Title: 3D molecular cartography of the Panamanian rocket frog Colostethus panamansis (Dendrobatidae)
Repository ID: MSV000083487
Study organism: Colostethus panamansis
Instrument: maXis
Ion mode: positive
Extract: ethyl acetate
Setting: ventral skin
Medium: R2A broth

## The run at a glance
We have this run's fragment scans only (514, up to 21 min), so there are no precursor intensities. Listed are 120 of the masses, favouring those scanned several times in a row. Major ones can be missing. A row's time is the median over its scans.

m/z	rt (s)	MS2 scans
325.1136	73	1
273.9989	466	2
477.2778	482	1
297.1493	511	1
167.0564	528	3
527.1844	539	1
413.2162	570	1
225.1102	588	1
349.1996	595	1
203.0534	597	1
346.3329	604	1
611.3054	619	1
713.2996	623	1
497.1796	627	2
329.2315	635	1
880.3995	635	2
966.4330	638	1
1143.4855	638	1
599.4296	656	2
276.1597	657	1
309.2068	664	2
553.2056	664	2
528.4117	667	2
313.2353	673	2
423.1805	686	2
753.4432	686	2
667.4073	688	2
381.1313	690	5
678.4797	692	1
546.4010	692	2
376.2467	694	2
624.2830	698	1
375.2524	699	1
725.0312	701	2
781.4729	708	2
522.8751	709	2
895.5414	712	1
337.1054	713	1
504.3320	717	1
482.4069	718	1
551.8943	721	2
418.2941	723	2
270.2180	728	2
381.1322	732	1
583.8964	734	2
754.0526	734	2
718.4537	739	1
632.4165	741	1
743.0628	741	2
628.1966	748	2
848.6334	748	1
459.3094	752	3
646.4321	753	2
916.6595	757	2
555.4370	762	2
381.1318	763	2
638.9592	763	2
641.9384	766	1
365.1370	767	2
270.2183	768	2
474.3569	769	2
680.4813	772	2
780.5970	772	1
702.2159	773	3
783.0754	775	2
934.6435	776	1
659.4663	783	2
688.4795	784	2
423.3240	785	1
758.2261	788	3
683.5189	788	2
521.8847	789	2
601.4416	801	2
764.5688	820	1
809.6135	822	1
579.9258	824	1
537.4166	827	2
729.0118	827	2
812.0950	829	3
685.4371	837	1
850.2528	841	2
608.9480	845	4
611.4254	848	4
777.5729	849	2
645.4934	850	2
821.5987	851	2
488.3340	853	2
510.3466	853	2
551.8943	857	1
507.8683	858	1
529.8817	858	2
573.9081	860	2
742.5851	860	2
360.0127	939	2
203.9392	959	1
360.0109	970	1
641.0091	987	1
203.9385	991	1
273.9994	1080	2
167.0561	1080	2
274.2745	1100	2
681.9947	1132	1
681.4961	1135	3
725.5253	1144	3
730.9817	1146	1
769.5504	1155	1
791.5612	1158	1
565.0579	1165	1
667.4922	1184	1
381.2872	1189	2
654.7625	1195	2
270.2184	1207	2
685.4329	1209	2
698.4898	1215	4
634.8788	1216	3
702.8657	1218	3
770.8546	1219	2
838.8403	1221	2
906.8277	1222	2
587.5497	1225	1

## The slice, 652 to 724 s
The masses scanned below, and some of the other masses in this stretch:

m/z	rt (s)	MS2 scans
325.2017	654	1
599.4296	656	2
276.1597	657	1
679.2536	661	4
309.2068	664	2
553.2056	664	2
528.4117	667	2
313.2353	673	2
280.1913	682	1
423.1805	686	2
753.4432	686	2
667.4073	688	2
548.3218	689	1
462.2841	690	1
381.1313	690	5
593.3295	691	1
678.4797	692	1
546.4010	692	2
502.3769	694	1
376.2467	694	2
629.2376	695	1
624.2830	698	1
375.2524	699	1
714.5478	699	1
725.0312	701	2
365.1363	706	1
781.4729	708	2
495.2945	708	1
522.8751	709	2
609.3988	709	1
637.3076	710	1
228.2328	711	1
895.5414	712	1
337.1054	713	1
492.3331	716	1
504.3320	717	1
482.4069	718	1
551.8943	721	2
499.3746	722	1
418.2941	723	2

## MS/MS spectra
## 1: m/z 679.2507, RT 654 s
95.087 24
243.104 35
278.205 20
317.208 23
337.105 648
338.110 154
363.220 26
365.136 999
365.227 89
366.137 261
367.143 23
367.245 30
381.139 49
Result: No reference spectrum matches. Ranked ion formulas (unconfirmed): C29H43O18+, score 0.08.

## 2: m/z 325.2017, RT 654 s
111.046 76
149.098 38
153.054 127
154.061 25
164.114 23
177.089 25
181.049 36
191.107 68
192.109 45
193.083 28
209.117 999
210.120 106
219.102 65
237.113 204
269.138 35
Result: C18H29O5+; most likely C18H28O5 as [M+H]+. No structure assigned. (p = 0.79).
Assigned peaks: m/z 111.046 C6H7O2+; m/z 153.054 C8H9O3+; m/z 191.107 C12H15O2+; m/z 209.117 C12H17O3+; m/z 237.113 C13H17O4+ loss of C5H12O

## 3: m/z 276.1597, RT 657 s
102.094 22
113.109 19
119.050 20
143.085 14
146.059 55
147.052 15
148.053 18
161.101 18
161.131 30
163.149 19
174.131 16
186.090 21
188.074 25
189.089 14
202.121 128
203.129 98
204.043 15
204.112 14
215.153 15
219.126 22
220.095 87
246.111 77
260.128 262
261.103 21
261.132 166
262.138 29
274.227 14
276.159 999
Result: C16H22NO3+; most likely C16H21NO3 as [M+H]+. No structure assigned. (p = 0.81).
Assigned peaks: m/z 119.050 C8H7O+; m/z 143.085 C11H11+; m/z 146.059 C9H8NO+; m/z 161.131 C12H17+; m/z 163.149 C12H19+; m/z 186.090 C12H12NO+ loss of C4H10O2; m/z 189.089 C12H13O2+ loss of C4H9NO; m/z 202.121 C13H16NO+ loss of C3H6O2; m/z 220.095 C12H14NO3+ loss of C4H8; m/z 246.111 C14H16NO3+ loss of C2H6; m/z 260.128 C15H18NO3+ loss of CH4; m/z 276.159 C16H22NO3+ precursor

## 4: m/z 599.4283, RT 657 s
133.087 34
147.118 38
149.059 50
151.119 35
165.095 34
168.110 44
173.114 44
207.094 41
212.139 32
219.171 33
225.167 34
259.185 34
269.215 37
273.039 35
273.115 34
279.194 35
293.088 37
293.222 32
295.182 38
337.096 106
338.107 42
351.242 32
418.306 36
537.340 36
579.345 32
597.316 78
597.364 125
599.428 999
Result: Ion formula probably C35H60NaO6+. Another ion of the same compound would help confirm this.

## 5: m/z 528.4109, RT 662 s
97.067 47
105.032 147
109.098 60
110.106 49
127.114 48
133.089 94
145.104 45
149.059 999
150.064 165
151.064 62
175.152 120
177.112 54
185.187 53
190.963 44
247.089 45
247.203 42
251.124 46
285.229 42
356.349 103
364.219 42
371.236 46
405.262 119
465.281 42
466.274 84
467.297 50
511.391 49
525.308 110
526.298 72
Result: C26H58NO9+; most likely C26H54O9 as [M+NH4]+. No structure assigned. This scan alone may not settle the call. (p = 0.72).
Structure candidates for C26H54O9 [M+NH4]+, most likely first: CCCCCCCCCCOCCOCCOCCOCCOCCOCCOCCOCCO (32%); other (68%)
Assigned peaks: m/z 105.032 C7H5O+; m/z 149.059 C9H9O2+; m/z 177.112 C8H17O4+; m/z 247.203 C17H27O+

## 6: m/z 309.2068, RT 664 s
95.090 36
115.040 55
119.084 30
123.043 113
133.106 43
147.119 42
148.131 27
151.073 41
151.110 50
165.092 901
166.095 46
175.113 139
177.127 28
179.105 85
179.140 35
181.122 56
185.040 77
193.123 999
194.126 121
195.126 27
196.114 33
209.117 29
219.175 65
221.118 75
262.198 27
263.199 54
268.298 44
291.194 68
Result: C18H29O4+; most likely C18H28O4 as [M+H]+. No structure assigned. (p = 0.74).
Assigned peaks: m/z 115.040 C5H7O3+; m/z 123.043 C7H7O2+; m/z 147.119 C11H15+; m/z 165.092 C10H13O2+; m/z 175.113 C12H15O+; m/z 179.105 C11H15O2+; m/z 181.122 C11H17O2+; m/z 193.123 C12H17O2+; m/z 219.175 C15H23O+ loss of C3H6O3; m/z 221.118 C13H17O3+ loss of C5H12O; m/z 263.199 C17H27O2+ loss of CH2O2; m/z 291.194 C18H27O3+ loss of H2O

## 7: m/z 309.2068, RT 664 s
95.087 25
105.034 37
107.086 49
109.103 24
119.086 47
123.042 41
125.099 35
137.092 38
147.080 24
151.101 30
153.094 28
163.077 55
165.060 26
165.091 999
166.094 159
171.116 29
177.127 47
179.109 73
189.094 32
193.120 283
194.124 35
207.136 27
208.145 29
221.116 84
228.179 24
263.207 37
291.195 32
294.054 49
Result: C18H29O4+; most likely C18H28O4 as [M+H]+. No structure assigned. (p = 0.71).
Assigned peaks: m/z 107.086 C8H11+; m/z 119.086 C9H11+; m/z 163.077 C10H11O2+; m/z 165.091 C10H13O2+; m/z 177.127 C12H17O+; m/z 193.120 C12H17O2+; m/z 221.116 C13H17O3+ loss of C5H12O

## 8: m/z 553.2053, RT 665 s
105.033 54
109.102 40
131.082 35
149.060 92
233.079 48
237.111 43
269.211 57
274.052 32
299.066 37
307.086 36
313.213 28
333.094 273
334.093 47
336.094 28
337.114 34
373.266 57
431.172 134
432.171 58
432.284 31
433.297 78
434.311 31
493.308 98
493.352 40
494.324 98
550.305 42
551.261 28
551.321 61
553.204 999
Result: Ion formula probably C28H34NaO10+. This scan alone may not settle the call. (p = 0.73).
Assigned peaks: m/z 105.033 C7H5O+; m/z 109.102 C8H13+; m/z 149.060 C9H9O2+; m/z 299.066 C18H12NaO3+; m/z 553.204 C28H34NaO10+ precursor

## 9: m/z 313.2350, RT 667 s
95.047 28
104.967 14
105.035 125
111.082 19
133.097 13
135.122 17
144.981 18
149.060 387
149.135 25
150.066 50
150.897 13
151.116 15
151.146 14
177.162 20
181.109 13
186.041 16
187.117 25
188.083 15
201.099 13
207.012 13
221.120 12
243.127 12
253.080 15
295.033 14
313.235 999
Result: Ion formula probably C18H33O4+. This spectrum alone may not be enough to confirm it. (p = 0.64).
Assigned peaks: m/z 105.035 C7H5O+; m/z 111.082 C7H11O+; m/z 149.060 C9H9O2+; m/z 177.162 C13H21+; m/z 313.235 C18H33O4+ precursor

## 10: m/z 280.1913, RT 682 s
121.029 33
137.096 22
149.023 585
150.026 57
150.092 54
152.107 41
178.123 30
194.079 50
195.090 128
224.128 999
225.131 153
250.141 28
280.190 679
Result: The ion is C16H26NO3+. (p = 0.99).
Assigned peaks: m/z 149.023 C8H5O3+; m/z 150.092 C9H12NO+; m/z 152.107 C9H14NO+; m/z 224.128 C12H18NO3+ loss of C4H8; m/z 280.190 C16H26NO3+ precursor

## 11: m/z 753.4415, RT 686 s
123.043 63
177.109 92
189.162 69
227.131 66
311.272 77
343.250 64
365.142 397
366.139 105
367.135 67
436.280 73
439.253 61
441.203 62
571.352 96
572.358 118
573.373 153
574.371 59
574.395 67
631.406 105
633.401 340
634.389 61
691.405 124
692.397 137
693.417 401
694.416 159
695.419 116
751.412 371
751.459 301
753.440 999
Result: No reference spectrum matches. Formula: undetermined. Losses from the precursor: C2H4O2 to 693.417, C6H12O6 to 573.373.

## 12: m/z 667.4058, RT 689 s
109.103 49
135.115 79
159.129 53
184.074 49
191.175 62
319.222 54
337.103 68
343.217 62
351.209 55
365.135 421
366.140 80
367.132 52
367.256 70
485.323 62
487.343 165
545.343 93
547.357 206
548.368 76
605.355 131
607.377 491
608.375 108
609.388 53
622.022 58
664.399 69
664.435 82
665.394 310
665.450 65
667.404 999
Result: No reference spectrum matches. Formula: undetermined. Losses from the precursor: C6H12O6 to 487.343.

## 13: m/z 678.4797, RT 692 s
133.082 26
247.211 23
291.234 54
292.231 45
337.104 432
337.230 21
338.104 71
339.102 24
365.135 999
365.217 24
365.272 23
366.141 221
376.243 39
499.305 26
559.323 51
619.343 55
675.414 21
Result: Ion formula probably C35H68NO11+. This scan alone may not settle the call.

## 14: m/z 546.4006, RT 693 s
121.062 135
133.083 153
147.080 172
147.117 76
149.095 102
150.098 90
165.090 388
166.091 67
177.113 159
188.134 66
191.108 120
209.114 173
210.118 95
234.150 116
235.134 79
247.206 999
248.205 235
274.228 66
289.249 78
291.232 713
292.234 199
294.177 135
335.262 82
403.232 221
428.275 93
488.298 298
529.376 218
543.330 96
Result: Ion formula probably C29H56NO8+. (p = 0.74).
Assigned peaks: m/z 147.080 C10H11O+; m/z 147.117 C11H15+; m/z 149.095 C10H13O+; m/z 165.090 C10H13O2+; m/z 191.108 C12H15O2+; m/z 234.150 C14H20NO2+; m/z 235.134 C14H19O3+; m/z 247.206 C17H27O+; m/z 289.249 C20H33O+; m/z 291.232 C19H31O2+; m/z 403.232 C20H35O8+; m/z 529.376 C29H53O8+ loss of NH3

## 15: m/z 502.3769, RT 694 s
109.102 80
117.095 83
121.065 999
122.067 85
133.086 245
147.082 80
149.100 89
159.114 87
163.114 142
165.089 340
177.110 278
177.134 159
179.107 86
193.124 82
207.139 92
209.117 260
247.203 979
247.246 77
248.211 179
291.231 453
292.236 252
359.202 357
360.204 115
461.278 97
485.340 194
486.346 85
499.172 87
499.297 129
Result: C27H52NO7+; most likely C27H48O7 as [M+NH4]+. No structure assigned. (p = 0.93). Likely class: Benzene and substituted derivatives.
Structure candidates for C27H48O7 [M+NH4]+, most likely first: CCCCCCC(C)(C)c1ccc(OCCOCCOCCOCCOCCOCCO)cc1 (24%); CCCCCCCCCc1ccc(OCCOCCOCCOCCOCCOCCO)cc1 (22%); CCCCCCCCCc1ccccc1OCCOCCOCCOCCOCCOCCO (4%); other (50%)
Assigned peaks: m/z 109.102 C8H13+; m/z 121.065 C8H9O+; m/z 147.082 C10H11O+; m/z 163.114 C11H15O+; m/z 165.089 C10H13O2+; m/z 179.107 C11H15O2+; m/z 193.124 C12H17O2+; m/z 207.139 C13H19O2+; m/z 209.117 C12H17O3+; m/z 247.203 C17H27O+

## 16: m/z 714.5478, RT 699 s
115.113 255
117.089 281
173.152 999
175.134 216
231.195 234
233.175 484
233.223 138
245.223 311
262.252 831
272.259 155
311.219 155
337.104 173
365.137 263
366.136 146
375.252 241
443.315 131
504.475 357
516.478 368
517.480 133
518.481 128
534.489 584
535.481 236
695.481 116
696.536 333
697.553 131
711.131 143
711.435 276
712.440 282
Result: Ion formula probably C40H76NO9+. (p = 0.75).
Assigned peaks: m/z 115.113 C7H15O+; m/z 117.089 C6H13O2+; m/z 173.152 C10H21O2+; m/z 175.134 C9H19O3+; m/z 231.195 C13H27O3+; m/z 233.175 C12H25O4+; m/z 262.252 C18H32N+; m/z 272.259 C16H34NO2+; m/z 311.219 C18H31O4+; m/z 375.252 C23H35O4+; m/z 504.475 C33H62NO2+; m/z 516.478 C34H62NO2+; m/z 518.481 C30H64NO5+; m/z 534.489 C34H64NO3+; m/z 696.536 C40H74NO8+ loss of H2O

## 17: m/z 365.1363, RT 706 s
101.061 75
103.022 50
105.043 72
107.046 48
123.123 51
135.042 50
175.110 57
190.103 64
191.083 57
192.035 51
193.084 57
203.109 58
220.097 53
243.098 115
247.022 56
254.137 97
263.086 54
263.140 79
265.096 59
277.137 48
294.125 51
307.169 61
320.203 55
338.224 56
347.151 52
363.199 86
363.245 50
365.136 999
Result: The ion is C20H22NaO5+. Another ion of the same compound would help confirm this.

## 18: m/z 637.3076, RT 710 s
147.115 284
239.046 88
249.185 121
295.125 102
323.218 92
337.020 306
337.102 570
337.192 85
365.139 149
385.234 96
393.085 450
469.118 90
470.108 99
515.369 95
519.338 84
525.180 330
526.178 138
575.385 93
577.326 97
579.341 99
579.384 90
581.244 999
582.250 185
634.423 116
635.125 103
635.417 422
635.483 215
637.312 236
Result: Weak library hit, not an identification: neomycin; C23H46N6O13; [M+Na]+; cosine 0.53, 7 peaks. Formula: undetermined. Losses from the precursor: C4H8 to 581.244.

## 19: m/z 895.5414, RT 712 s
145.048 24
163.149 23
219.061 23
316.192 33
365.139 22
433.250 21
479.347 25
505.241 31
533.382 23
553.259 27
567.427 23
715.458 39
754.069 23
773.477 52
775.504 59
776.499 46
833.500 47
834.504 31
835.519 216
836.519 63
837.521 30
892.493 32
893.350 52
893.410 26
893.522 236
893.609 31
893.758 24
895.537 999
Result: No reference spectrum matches. Formula: undetermined. Losses from the precursor: C2H4O2 to 835.519. Fragments with one fitting formula: 163.149 C12H19+.

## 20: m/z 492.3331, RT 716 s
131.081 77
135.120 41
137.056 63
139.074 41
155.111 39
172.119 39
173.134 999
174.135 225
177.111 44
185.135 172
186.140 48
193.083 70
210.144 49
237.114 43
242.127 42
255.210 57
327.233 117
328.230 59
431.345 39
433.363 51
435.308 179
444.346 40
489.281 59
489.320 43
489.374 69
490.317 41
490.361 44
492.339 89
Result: C28H46NO6+; most likely C28H42O6 as [M+NH4]+. No structure assigned. (p = 0.82). Likely class: Prenol lipids. This scan alone may not settle the call.
Structure candidates for C28H42O6 [M+NH4]+, most likely first: CC(=O)OCCOCCOCCOC(=O)C1(C)CCCC2(C)c3ccc(C(C)C)cc3CCC12 (in silico) (13%); COC(=O)CCOCCOCCOC(=O)C1(C)CCCC2(C)c3ccc(C(C)C)cc3CCC12 (in silico) (3%); other (84%)
Assigned peaks: m/z 139.074 C8H11O2+; m/z 173.134 C13H17+; m/z 237.114 C13H17O4+; m/z 255.210 C19H27+; m/z 327.233 C22H31O2+; m/z 328.230 C21H30NO2+; m/z 435.308 C26H43O5+ loss of C2H3NO

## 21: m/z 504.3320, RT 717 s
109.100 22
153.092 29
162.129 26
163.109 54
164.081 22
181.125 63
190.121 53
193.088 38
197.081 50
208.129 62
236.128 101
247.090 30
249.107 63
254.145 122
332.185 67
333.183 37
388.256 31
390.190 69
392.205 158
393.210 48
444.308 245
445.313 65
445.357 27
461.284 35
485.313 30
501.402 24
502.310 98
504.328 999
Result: Ion formula probably C27H47NNaO6+. (p = 0.74).
Assigned peaks: m/z 153.092 C9H13O2+; m/z 162.129 C11H16N+; m/z 163.109 C9H16NaO+; m/z 197.081 C10H13O4+; m/z 208.129 C10H19NNaO2+; m/z 249.107 C12H18NaO4+; m/z 332.185 C17H27NNaO4+; m/z 390.190 C19H29NNaO6+; m/z 392.205 C19H31NNaO6+; m/z 444.308 C25H43NNaO4+ loss of C2H4O2; m/z 461.284 C25H42NaO6+ loss of C2H5N; m/z 504.328 C27H47NNaO6+ precursor

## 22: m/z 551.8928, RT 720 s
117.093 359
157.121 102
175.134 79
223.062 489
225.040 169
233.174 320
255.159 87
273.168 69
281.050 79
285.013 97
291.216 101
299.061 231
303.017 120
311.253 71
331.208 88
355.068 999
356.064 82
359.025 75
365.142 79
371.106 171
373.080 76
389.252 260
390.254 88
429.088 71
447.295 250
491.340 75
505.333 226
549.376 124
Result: Likely siloxane background ion. (p = 0.95)

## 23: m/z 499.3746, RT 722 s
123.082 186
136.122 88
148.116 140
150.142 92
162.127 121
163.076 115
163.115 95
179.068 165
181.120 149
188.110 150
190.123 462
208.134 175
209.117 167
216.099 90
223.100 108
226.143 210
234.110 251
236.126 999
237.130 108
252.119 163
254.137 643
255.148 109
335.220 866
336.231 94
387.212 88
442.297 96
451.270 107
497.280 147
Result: Ion formula probably C27H51N2O6+. Another ion of the same compound would help confirm this. (p = 0.69).
Assigned peaks: m/z 123.082 C8H11O+; m/z 162.127 C11H16N+; m/z 163.076 C10H11O2+; m/z 179.068 C10H11O3+; m/z 190.123 C12H16NO+; m/z 208.134 C12H18NO2+; m/z 209.117 C12H17O3+; m/z 226.143 C12H20NO3+; m/z 236.126 C13H18NO3+; m/z 254.137 C13H20NO4+; m/z 255.148 C16H19N2O+; m/z 335.220 C15H31N2O6+

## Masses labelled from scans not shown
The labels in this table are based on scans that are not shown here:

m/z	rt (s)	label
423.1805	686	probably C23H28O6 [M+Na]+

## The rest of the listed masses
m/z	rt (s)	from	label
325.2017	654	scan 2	probably C18H28O5 [M+H]+
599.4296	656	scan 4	tentatively C35H60NaO6+
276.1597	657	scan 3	probably C16H21NO3 [M+H]+
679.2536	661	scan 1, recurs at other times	not assigned (perhaps background, or a peak's tail)
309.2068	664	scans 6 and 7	probably C18H28O4 [M+H]+
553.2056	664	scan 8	tentatively C28H34NaO10+
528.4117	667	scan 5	probably C26H54O9 [M+NH4]+
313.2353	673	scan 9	tentatively C18H33O4+
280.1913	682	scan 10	C16H26NO3+
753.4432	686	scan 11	not assigned
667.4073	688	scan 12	not assigned
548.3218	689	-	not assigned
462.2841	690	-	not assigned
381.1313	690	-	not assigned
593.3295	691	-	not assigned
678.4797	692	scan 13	tentatively C35H68NO11+
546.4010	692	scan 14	tentatively C29H56NO8+
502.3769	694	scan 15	probably C27H48O7 [M+NH4]+
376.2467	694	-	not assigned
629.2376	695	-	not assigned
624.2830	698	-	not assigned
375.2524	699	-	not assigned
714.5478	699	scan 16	tentatively C40H76NO9+
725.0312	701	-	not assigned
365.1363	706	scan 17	probably C20H22NaO5+
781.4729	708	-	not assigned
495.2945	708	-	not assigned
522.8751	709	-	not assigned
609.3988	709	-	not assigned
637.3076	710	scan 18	not assigned
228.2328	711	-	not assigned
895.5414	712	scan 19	not assigned
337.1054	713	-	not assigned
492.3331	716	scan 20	probably C28H42O6 [M+NH4]+
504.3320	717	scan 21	tentatively C27H47NNaO6+
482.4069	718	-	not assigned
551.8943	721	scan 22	probably a siloxane background ion
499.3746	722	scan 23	tentatively C27H51N2O6+
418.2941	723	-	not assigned